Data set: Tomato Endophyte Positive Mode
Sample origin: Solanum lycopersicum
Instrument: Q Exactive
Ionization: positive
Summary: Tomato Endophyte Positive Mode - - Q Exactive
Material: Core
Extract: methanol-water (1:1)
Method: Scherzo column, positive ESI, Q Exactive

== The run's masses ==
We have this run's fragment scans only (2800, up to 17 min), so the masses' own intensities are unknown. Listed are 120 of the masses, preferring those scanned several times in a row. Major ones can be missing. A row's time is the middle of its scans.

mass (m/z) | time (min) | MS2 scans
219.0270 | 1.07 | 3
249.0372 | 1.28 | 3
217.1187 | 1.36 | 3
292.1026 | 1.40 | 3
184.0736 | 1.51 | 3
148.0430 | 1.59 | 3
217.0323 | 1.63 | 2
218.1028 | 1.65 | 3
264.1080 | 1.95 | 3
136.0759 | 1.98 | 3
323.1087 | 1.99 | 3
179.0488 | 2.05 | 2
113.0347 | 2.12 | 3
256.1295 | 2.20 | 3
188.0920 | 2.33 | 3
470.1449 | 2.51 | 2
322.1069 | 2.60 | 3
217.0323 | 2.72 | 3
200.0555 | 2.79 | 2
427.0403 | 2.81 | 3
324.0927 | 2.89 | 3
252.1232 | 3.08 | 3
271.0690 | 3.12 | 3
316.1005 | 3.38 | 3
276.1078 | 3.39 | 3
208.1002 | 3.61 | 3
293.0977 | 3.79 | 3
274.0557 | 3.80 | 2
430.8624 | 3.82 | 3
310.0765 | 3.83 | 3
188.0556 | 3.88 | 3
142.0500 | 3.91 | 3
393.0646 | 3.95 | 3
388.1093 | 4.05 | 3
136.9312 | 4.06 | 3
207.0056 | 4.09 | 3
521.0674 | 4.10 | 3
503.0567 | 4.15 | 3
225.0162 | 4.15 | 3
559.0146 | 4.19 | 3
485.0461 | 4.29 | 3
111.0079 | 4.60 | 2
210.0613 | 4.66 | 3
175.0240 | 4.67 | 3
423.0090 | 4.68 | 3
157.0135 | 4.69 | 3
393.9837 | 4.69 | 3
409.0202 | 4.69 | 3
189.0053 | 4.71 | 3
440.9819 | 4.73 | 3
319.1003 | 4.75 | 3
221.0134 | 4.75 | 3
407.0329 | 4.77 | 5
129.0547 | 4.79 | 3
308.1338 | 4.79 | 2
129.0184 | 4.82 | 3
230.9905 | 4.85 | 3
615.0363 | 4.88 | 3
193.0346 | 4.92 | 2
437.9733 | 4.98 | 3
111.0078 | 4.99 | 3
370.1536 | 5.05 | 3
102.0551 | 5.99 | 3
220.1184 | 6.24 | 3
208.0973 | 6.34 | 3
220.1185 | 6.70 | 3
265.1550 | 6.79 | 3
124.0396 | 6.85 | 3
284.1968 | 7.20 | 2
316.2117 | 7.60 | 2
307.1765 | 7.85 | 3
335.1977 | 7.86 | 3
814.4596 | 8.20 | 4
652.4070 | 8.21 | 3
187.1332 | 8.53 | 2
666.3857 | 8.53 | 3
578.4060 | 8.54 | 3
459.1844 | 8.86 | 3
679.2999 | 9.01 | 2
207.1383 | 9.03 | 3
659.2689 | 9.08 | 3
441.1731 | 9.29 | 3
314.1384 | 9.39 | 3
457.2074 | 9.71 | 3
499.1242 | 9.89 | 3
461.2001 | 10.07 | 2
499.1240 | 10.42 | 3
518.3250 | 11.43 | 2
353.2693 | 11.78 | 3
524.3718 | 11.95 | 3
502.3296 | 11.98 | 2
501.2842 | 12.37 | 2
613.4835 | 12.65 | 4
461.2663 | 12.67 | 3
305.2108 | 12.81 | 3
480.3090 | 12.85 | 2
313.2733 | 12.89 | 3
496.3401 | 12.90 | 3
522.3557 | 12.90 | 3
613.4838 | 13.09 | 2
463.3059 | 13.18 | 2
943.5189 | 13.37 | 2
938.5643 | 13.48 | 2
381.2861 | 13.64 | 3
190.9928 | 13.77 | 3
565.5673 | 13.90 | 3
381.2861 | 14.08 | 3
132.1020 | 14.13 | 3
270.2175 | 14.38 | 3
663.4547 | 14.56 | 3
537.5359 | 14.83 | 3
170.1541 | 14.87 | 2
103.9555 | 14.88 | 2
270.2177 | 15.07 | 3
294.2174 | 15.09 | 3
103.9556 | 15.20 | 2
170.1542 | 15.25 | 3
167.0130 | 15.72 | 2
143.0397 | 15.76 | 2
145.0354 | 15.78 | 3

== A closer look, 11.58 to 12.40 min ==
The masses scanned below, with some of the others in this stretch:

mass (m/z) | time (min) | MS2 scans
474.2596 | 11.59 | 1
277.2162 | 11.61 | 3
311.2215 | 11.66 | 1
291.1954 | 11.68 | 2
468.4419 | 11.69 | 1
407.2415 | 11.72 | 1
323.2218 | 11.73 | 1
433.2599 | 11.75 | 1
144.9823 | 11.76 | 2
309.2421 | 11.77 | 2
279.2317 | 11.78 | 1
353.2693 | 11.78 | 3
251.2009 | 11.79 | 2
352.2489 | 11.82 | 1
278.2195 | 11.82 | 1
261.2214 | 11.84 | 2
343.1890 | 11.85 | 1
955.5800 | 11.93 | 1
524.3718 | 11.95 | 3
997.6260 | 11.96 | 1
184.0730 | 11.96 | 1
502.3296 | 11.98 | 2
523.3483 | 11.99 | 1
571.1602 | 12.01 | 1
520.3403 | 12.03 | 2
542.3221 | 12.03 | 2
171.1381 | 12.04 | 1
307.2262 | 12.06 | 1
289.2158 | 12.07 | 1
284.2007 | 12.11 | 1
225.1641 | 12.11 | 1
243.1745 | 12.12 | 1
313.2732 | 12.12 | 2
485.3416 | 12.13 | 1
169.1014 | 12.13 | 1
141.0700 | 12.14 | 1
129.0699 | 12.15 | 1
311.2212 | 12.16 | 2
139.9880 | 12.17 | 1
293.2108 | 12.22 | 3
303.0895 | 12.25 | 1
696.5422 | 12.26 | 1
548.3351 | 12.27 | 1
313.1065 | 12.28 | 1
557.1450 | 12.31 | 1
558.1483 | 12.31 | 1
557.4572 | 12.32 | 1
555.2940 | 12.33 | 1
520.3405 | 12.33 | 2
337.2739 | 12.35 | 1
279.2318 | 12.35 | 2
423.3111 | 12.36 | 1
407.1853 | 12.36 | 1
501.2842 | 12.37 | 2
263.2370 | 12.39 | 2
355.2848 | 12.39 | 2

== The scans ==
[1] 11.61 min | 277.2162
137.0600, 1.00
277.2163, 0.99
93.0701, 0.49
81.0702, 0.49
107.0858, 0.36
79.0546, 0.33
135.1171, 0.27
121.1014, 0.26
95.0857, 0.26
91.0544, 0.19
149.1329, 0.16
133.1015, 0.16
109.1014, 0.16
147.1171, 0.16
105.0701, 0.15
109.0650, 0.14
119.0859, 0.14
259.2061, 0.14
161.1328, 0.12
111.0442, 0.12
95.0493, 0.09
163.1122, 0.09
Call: The ion is C18H29O2+. (p = 0.98). Class: Fatty Acyls. A better scan would help confirm this.
Assigned peaks:
277.2163 = precursor
259.2061 = C18H27O+
163.1122 = C11H15O+
161.1328 = C12H17+
149.1329 = C11H17+
147.1171 = C11H15+
137.0600 = C8H9O2+
135.1171 = C10H15+
133.1015 = C10H13+
121.1014 = C9H13+
119.0859 = C9H11+
111.0442 = C6H7O2+
109.1014 = C8H13+
109.0650 = C7H9O+
107.0858 = C8H11+
105.0701 = C8H9+
95.0857 = C7H11+
95.0493 = C6H7O+
93.0701 = C7H9+
91.0544 = C7H7+
81.0702 = C6H9+
79.0546 = C6H7+

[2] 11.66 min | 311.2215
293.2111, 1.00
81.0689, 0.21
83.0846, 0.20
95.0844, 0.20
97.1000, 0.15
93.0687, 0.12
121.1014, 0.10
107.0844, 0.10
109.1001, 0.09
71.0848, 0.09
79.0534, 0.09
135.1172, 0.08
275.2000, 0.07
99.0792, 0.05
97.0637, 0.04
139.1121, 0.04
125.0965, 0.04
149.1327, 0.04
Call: C18H31O4+; most likely C18H30O4 as [M+H]+. No structure assigned. A better scan would help confirm this. (p = 0.74).
Assigned peaks:
293.2111 = C18H29O3+
275.2000 = C18H27O2+
149.1327 = C11H17+
139.1121 = C9H15O+
135.1172 = C10H15+
125.0965 = C8H13O+
121.1014 = C9H13+
79.0534 = C6H7+
71.0848 = C5H11+

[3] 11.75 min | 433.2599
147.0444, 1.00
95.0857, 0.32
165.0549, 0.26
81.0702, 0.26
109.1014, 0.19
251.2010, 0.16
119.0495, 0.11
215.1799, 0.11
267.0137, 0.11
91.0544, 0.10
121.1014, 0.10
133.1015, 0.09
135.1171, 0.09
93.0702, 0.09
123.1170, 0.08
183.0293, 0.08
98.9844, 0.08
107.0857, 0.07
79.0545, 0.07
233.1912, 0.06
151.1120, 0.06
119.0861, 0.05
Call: C25H37O6+; most likely C25H36O6 as [M+H]+. No structure assigned. (p = 0.82).
Assigned peaks:
251.2010 = C16H27O2+
233.1912 = C16H25O+
215.1799 = C16H23+
183.0293 = C8H7O5+
165.0549 = C9H9O3+
151.1120 = C10H15O+
147.0444 = C9H7O2+
135.1171 = C10H15+
133.1015 = C10H13+
123.1170 = C9H15+
121.1014 = C9H13+
119.0861 = C9H11+
119.0495 = C8H7O+
109.1014 = C8H13+
107.0857 = C8H11+
95.0857 = C7H11+
93.0702 = C7H9+
91.0544 = C7H7+
81.0702 = C6H9+
79.0545 = C6H7+

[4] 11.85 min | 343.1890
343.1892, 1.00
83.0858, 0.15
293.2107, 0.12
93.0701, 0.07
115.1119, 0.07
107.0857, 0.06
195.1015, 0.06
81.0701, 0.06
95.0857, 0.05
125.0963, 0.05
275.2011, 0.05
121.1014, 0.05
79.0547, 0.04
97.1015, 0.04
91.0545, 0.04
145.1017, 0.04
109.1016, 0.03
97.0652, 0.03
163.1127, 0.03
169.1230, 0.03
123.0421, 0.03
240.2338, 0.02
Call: C19H28NaO4+; most likely C19H28O4 as [M+Na]+. No structure assigned. This ion alone may not settle the call. (p = 0.84).
Assigned peaks:
343.1892 = precursor
275.2011 = C18H27O2+
195.1015 = C11H15O3+
169.1230 = C10H17O2+
163.1127 = C11H15O+
145.1017 = C11H13+
125.0963 = C8H13O+
123.0421 = C5H8NaO2+
121.1014 = C9H13+
115.1119 = C7H15O+
109.1016 = C8H13+
107.0857 = C8H11+
97.1015 = C7H13+
97.0652 = C6H9O+
95.0857 = C7H11+
93.0701 = C7H9+
91.0545 = C7H7+
83.0858 = C6H11+
81.0701 = C6H9+
79.0547 = C6H7+

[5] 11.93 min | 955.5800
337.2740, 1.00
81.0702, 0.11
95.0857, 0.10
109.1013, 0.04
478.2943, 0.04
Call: Tentative composition C46H89N2O14P2+. (p = 0.82).
Assigned peaks:
337.2740 = C21H37O3+
109.1013 = C8H13+
95.0857 = C7H11+
81.0702 = C6H9+

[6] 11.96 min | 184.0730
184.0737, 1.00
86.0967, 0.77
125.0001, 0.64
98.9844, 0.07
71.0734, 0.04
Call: The ion is C5H15NO4P+. May be an in-source fragment. (p = 1.00).
Assigned peaks:
184.0737 = precursor
125.0001 = C2H6O4P+
98.9844 = H4O4P+
86.0967 = C5H12N+

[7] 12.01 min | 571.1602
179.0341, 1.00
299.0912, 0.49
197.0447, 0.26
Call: Tentative composition C32H27O10+. (p = 0.73).
Assigned peaks:
299.0912 = C17H15O5+
197.0447 = C9H9O5+
179.0341 = C9H7O4+

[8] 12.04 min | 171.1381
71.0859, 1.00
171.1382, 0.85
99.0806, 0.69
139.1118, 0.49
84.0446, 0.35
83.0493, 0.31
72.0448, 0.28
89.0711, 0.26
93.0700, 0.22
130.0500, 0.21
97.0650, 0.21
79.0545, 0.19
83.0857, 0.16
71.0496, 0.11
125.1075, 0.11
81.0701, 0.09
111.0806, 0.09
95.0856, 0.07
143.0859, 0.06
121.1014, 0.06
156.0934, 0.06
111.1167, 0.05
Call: C10H19O2+; most likely C10H18O2 as [M+H]+. No structure assigned. (p = 0.85).
Assigned peaks:
171.1382 = precursor
139.1118 = C9H15O+
121.1014 = C9H13+
111.1167 = C8H15+
111.0806 = C7H11O+
99.0806 = C6H11O+
97.0650 = C6H9O+
95.0856 = C7H11+
93.0700 = C7H9+
83.0857 = C6H11+
83.0493 = C5H7O+
81.0701 = C6H9+
79.0545 = C6H7+
71.0859 = C5H11+
71.0496 = C4H7O+

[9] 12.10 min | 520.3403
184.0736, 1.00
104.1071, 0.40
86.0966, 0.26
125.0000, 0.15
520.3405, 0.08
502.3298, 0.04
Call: Level 3: LPC 18:2 | C26H50NO7P | [M+H]+.
Assigned peaks:
520.3405 = precursor
502.3298 = C26H49NO6P+
184.0736 = C5H15NO4P+
125.0000 = C2H6O4P+
104.1071 = C5H14NO+
86.0966 = C5H12N+

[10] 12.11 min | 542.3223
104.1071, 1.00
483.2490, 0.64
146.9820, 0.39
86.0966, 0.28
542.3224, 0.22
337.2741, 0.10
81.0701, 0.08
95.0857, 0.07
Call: Comes out with scan 9, and together they fit one molecule, C26H50NO7P, as [M+H]+ there and [M+Na]+ here. So this ion is probably C26H50NNaO7P+.
Assigned peaks:
542.3224 = precursor
483.2490 = C23H41NaO7P+
337.2741 = C21H37O3+
146.9820 = C2H5NaO4P+
104.1071 = C5H14NO+
95.0857 = C7H11+
86.0966 = C5H12N+
81.0701 = C6H9+

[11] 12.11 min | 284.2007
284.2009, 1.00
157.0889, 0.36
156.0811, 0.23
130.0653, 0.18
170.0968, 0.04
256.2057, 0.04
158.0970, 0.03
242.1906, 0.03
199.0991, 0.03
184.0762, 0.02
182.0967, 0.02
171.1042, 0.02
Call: C19H26NO+; most likely C19H25NO as [M+H]+. No structure assigned. (p = 0.94).
Assigned peaks:
284.2009 = precursor
256.2057 = C18H26N+
242.1906 = C17H24N+
184.0762 = C12H10NO+
182.0967 = C13H12N+
170.0968 = C12H12N+
158.0970 = C11H12N+
157.0889 = C11H11N+•
156.0811 = C11H10N+
130.0653 = C9H8N+

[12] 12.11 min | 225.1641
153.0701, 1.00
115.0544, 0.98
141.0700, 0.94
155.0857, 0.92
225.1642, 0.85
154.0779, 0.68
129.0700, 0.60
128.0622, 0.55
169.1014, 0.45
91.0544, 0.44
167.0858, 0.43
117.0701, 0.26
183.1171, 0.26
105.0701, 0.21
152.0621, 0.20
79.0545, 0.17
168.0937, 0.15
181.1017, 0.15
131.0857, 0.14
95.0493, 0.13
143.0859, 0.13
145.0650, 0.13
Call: The ion is C17H21+. (p = 1.00).
Assigned peaks:
225.1642 = precursor
183.1171 = C14H15+
181.1017 = C14H13+
169.1014 = C13H13+
168.0937 = C13H12+•
167.0858 = C13H11+
155.0857 = C12H11+
154.0779 = C12H10+•
153.0701 = C12H9+
143.0859 = C11H11+
141.0700 = C11H9+
131.0857 = C10H11+
129.0700 = C10H9+
128.0622 = C10H8+•
117.0701 = C9H9+
115.0544 = C9H7+
105.0701 = C8H9+
91.0544 = C7H7+
79.0545 = C6H7+

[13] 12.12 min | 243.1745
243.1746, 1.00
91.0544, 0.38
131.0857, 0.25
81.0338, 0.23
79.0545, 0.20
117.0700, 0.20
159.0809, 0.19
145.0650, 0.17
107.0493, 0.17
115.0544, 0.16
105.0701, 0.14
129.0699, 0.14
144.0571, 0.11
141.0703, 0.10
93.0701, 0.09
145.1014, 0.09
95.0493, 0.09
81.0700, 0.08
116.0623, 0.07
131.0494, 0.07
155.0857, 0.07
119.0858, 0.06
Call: The ion is C17H23O+. (p = 1.00).
Assigned peaks:
243.1746 = precursor
159.0809 = C11H11O+
155.0857 = C12H11+
145.1014 = C11H13+
145.0650 = C10H9O+
144.0571 = C10H8O+•
141.0703 = C11H9+
131.0857 = C10H11+
131.0494 = C9H7O+
129.0699 = C10H9+
119.0858 = C9H11+
117.0700 = C9H9+
116.0623 = C9H8+•
115.0544 = C9H7+
107.0493 = C7H7O+
105.0701 = C8H9+
95.0493 = C6H7O+
93.0701 = C7H9+
91.0544 = C7H7+
81.0700 = C6H9+
81.0338 = C5H5O+
79.0545 = C6H7+

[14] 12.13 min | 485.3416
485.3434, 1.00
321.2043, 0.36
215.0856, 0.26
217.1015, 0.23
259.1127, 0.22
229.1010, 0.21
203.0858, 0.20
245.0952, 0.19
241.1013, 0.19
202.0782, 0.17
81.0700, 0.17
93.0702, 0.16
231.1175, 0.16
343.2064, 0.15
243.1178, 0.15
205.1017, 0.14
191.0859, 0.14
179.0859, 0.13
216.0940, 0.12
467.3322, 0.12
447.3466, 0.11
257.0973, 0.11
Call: Losses from the precursor: H2O to 467.3322. Small ions: 93.0702 C7H9+, 81.0700 C6H9+. No formula scored well. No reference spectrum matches.

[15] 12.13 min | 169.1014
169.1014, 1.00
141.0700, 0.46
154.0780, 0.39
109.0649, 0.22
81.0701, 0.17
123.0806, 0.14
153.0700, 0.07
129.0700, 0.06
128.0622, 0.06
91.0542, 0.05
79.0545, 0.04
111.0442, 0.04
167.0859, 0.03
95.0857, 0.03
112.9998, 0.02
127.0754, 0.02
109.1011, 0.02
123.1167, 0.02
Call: The ion is C13H13+. (p = 0.99).
Assigned peaks:
169.1014 = precursor
154.0780 = C12H10+•
153.0700 = C12H9+
141.0700 = C11H9+
129.0700 = C10H9+
128.0622 = C10H8+•
91.0542 = C7H7+
81.0701 = C6H9+
79.0545 = C6H7+

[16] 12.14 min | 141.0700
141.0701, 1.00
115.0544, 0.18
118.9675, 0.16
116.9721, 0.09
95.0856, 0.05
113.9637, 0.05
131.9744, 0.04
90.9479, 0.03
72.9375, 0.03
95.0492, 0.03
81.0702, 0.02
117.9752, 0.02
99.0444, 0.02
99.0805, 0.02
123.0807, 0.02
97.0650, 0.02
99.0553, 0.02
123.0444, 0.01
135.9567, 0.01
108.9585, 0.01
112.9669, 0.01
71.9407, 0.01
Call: Tentative composition C11H9+.

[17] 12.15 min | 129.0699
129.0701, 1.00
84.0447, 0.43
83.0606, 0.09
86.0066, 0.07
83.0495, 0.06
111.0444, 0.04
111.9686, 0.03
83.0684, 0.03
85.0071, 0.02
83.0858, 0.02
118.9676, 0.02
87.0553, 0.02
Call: Tentative composition C10H9+.

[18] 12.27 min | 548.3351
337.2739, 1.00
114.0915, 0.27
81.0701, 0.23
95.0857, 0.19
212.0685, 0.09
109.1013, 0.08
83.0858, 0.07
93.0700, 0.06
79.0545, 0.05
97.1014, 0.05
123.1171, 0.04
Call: C27H51NO8P+; most likely C27H50NO8P as [M+H]+. No structure assigned. (p = 0.91).
Ranked candidates for C27H50NO8P [M+H]+:
CCCCCC=CCC=CCCCCCCCC(=O)OCC(O)COP(=O)(O)OCCNC(=O)CCC 0.47
none of these 0.53
Assigned peaks:
337.2739 = C21H37O3+
212.0685 = C6H15NO5P+
123.1171 = C9H15+
114.0915 = C6H12NO+
109.1013 = C8H13+
97.1014 = C7H13+
95.0857 = C7H11+
93.0700 = C7H9+
83.0858 = C6H11+
81.0701 = C6H9+
79.0545 = C6H7+

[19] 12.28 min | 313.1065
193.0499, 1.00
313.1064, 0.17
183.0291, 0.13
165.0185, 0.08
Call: C18H17O5+; most likely C18H16O5 as [M+H]+. No structure assigned. (p = 0.72).
Ranked candidates for C18H16O5 [M+H]+:
C=CCc1c(O)cc(O)c2c1OC(c1ccc(O)cc1)CC2=O 0.08
C=CCc1c(O)cc(O)c(C(=O)C=Cc2ccc(O)cc2)c1O 0.08
C=CCc1c(O)cc2c(c1O)C(=O)CC(c1ccc(O)cc1)O2 0.08
none of these 0.76
Assigned peaks:
313.1064 = precursor
193.0499 = C10H9O4+
183.0291 = C8H7O5+
165.0185 = C8H5O4+

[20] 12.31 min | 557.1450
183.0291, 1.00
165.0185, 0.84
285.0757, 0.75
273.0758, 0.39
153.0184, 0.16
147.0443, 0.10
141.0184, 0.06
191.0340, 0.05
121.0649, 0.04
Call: The ion is C31H25O10+. (p = 0.95).
Assigned peaks:
285.0757 = C16H13O5+
273.0758 = C15H13O5+
191.0340 = C10H7O4+
183.0291 = C8H7O5+
165.0185 = C8H5O4+
153.0184 = C7H5O4+
147.0443 = C9H7O2+
141.0184 = C6H5O4+
121.0649 = C8H9O+

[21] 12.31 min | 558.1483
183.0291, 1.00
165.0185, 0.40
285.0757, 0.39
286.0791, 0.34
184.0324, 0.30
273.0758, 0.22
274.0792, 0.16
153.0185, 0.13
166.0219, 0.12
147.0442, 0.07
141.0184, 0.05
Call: Tentative composition C31H25O10+. What was isolated is the M+1 isotope of that ion. (p = 0.88)

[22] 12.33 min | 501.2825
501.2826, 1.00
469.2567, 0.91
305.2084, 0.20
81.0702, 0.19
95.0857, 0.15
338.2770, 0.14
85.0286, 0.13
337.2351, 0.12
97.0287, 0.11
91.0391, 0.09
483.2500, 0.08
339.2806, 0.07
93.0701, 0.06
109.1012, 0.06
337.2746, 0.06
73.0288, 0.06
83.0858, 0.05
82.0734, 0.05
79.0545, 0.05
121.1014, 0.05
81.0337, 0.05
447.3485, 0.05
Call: Losses from the precursor: CH4O to 469.2567. Small ions: 121.1014 C9H13+, 109.1012 C8H13+, 97.0287 C5H5O2+, 95.0857 C7H11+, 93.0701 C7H9+, 91.0391 C3H7O3+, 85.0286 C4H5O2+, 83.0858 C6H11+, 81.0702 C6H9+, 81.0337 C5H5O+, 79.0545 C6H7+, 73.0288 C3H5O2+. Formula candidates: C25H45N2O4S2+, score 0.10. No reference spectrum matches.

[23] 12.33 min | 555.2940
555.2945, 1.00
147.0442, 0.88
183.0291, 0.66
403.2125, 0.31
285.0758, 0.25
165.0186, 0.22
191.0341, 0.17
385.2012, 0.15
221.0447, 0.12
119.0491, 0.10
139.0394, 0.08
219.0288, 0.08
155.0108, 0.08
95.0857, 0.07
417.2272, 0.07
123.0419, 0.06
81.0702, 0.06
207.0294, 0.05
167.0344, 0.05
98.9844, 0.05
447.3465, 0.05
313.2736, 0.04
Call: Probably LPI 16:0, C25H49O12P, as [M+H-H2O]+. A better scan would help confirm this. (p = 0.77).
Assigned peaks:
555.2945 = precursor
403.2125 = C23H31O6+
313.2736 = C19H37O3+
285.0758 = C16H13O5+
221.0447 = C11H9O5+
219.0288 = C11H7O5+
207.0294 = C10H7O5+
191.0341 = C10H7O4+
183.0291 = C8H7O5+
167.0344 = C8H7O4+
165.0186 = C8H5O4+
155.0108 = C3H8O5P+
147.0442 = C9H7O2+
139.0394 = C7H7O3+
119.0491 = C8H7O+
98.9844 = H4O4P+
95.0857 = C7H11+
81.0702 = C6H9+

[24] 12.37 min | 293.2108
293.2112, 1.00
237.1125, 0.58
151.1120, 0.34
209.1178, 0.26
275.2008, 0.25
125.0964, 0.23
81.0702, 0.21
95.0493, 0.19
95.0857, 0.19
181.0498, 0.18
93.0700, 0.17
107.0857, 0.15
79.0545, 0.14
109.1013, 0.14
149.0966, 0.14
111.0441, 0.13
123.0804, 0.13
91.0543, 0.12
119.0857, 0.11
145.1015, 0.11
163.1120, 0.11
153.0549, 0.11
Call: The ion is C18H29O3+. (p = 0.95).
Assigned peaks:
293.2112 = precursor
275.2008 = C18H27O2+
209.1178 = C12H17O3+
163.1120 = C11H15O+
153.0549 = C8H9O3+
151.1120 = C10H15O+
149.0966 = C10H13O+
145.1015 = C11H13+
125.0964 = C8H13O+
123.0804 = C8H11O+
119.0857 = C9H11+
111.0441 = C6H7O2+
109.1013 = C8H13+
107.0857 = C8H11+
95.0857 = C7H11+
95.0493 = C6H7O+
93.0700 = C7H9+
91.0543 = C7H7+
81.0702 = C6H9+
79.0545 = C6H7+

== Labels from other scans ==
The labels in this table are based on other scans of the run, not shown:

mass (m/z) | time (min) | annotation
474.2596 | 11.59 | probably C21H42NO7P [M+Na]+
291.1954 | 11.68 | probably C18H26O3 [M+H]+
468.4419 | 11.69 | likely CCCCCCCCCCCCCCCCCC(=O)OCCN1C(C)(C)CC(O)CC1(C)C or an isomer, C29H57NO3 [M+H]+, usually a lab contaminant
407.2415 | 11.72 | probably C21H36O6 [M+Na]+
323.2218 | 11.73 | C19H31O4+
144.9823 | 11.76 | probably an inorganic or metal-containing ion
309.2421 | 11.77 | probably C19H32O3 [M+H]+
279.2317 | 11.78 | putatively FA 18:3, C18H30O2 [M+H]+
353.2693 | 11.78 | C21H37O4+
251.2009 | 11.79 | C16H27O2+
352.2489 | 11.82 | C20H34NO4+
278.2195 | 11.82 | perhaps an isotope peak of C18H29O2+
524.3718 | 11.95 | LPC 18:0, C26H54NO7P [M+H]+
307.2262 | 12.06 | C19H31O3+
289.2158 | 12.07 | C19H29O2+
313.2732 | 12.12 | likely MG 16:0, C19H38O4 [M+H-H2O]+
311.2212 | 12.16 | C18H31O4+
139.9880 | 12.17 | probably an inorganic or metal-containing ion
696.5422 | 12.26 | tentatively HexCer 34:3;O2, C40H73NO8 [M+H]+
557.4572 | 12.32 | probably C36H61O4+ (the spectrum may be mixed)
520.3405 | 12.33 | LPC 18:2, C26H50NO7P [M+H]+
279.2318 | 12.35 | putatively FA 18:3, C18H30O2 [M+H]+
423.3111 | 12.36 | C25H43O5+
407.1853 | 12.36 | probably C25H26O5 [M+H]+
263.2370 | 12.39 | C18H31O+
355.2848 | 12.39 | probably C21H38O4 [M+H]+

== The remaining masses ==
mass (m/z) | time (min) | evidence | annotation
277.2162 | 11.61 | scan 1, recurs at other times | probably C18H29O2+ (perhaps background, or a peak's tail)
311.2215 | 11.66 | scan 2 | probably C18H30O4 [M+H]+
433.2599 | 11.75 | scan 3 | probably C25H36O6 [M+H]+
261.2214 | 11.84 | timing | probably [M+H-H2O]+ of the molecule that gives 279.2317 (putatively FA 18:3)
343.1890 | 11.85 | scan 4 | probably C19H28O4 [M+Na]+
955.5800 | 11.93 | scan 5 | tentatively C46H89N2O14P2+
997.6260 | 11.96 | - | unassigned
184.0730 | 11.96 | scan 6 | C5H15NO4P+
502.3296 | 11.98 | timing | probably [M+H-H2O]+ of the molecule that gives 520.3403 (LPC 18:2)
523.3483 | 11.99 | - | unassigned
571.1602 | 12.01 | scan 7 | tentatively C32H27O10+
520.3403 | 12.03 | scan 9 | LPC 18:2, C26H50NO7P [M+H]+
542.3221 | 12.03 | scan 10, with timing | probably [M+Na]+ of the molecule that gives 520.3403 (LPC 18:2)
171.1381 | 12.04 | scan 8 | probably C10H18O2 [M+H]+
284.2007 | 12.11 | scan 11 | probably C19H25NO [M+H]+
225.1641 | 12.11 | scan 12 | C17H21+
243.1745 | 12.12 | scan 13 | C17H23O+
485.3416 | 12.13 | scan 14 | unassigned
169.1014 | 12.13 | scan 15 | C13H13+
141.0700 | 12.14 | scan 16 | tentatively C11H9+
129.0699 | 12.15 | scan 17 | tentatively C10H9+
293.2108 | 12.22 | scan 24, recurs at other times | C18H29O3+ (perhaps background, or a peak's tail)
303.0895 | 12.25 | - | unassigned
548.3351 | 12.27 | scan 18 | probably C27H50NO8P [M+H]+
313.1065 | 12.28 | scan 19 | probably C18H16O5 [M+H]+
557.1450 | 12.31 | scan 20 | C31H25O10+
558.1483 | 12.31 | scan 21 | perhaps an isotope peak of C31H25O10+
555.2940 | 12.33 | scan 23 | likely LPI 16:0, C25H49O12P [M+H-H2O]+
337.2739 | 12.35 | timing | probably [M+H-H2O]+ of the molecule that gives 355.2848 (C21H38O4)
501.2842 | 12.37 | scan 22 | unassigned

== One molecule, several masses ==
- At 11.78 min, 2 masses probably come from one molecule, putatively FA 18:3 (C18H30O2): 279.2317 [M+H]+ and 261.2214 [M+H-H2O]+.
- At 12.03 min, 3 masses probably come from one molecule, LPC 18:2 (C26H50NO7P): 520.3403 [M+H]+, 542.3221 [M+Na]+ and 502.3296 [M+H-H2O]+.
- At 12.39 min, 2 masses probably come from one molecule, C21H38O4: 355.2848 [M+H]+ and 337.2739 [M+H-H2O]+.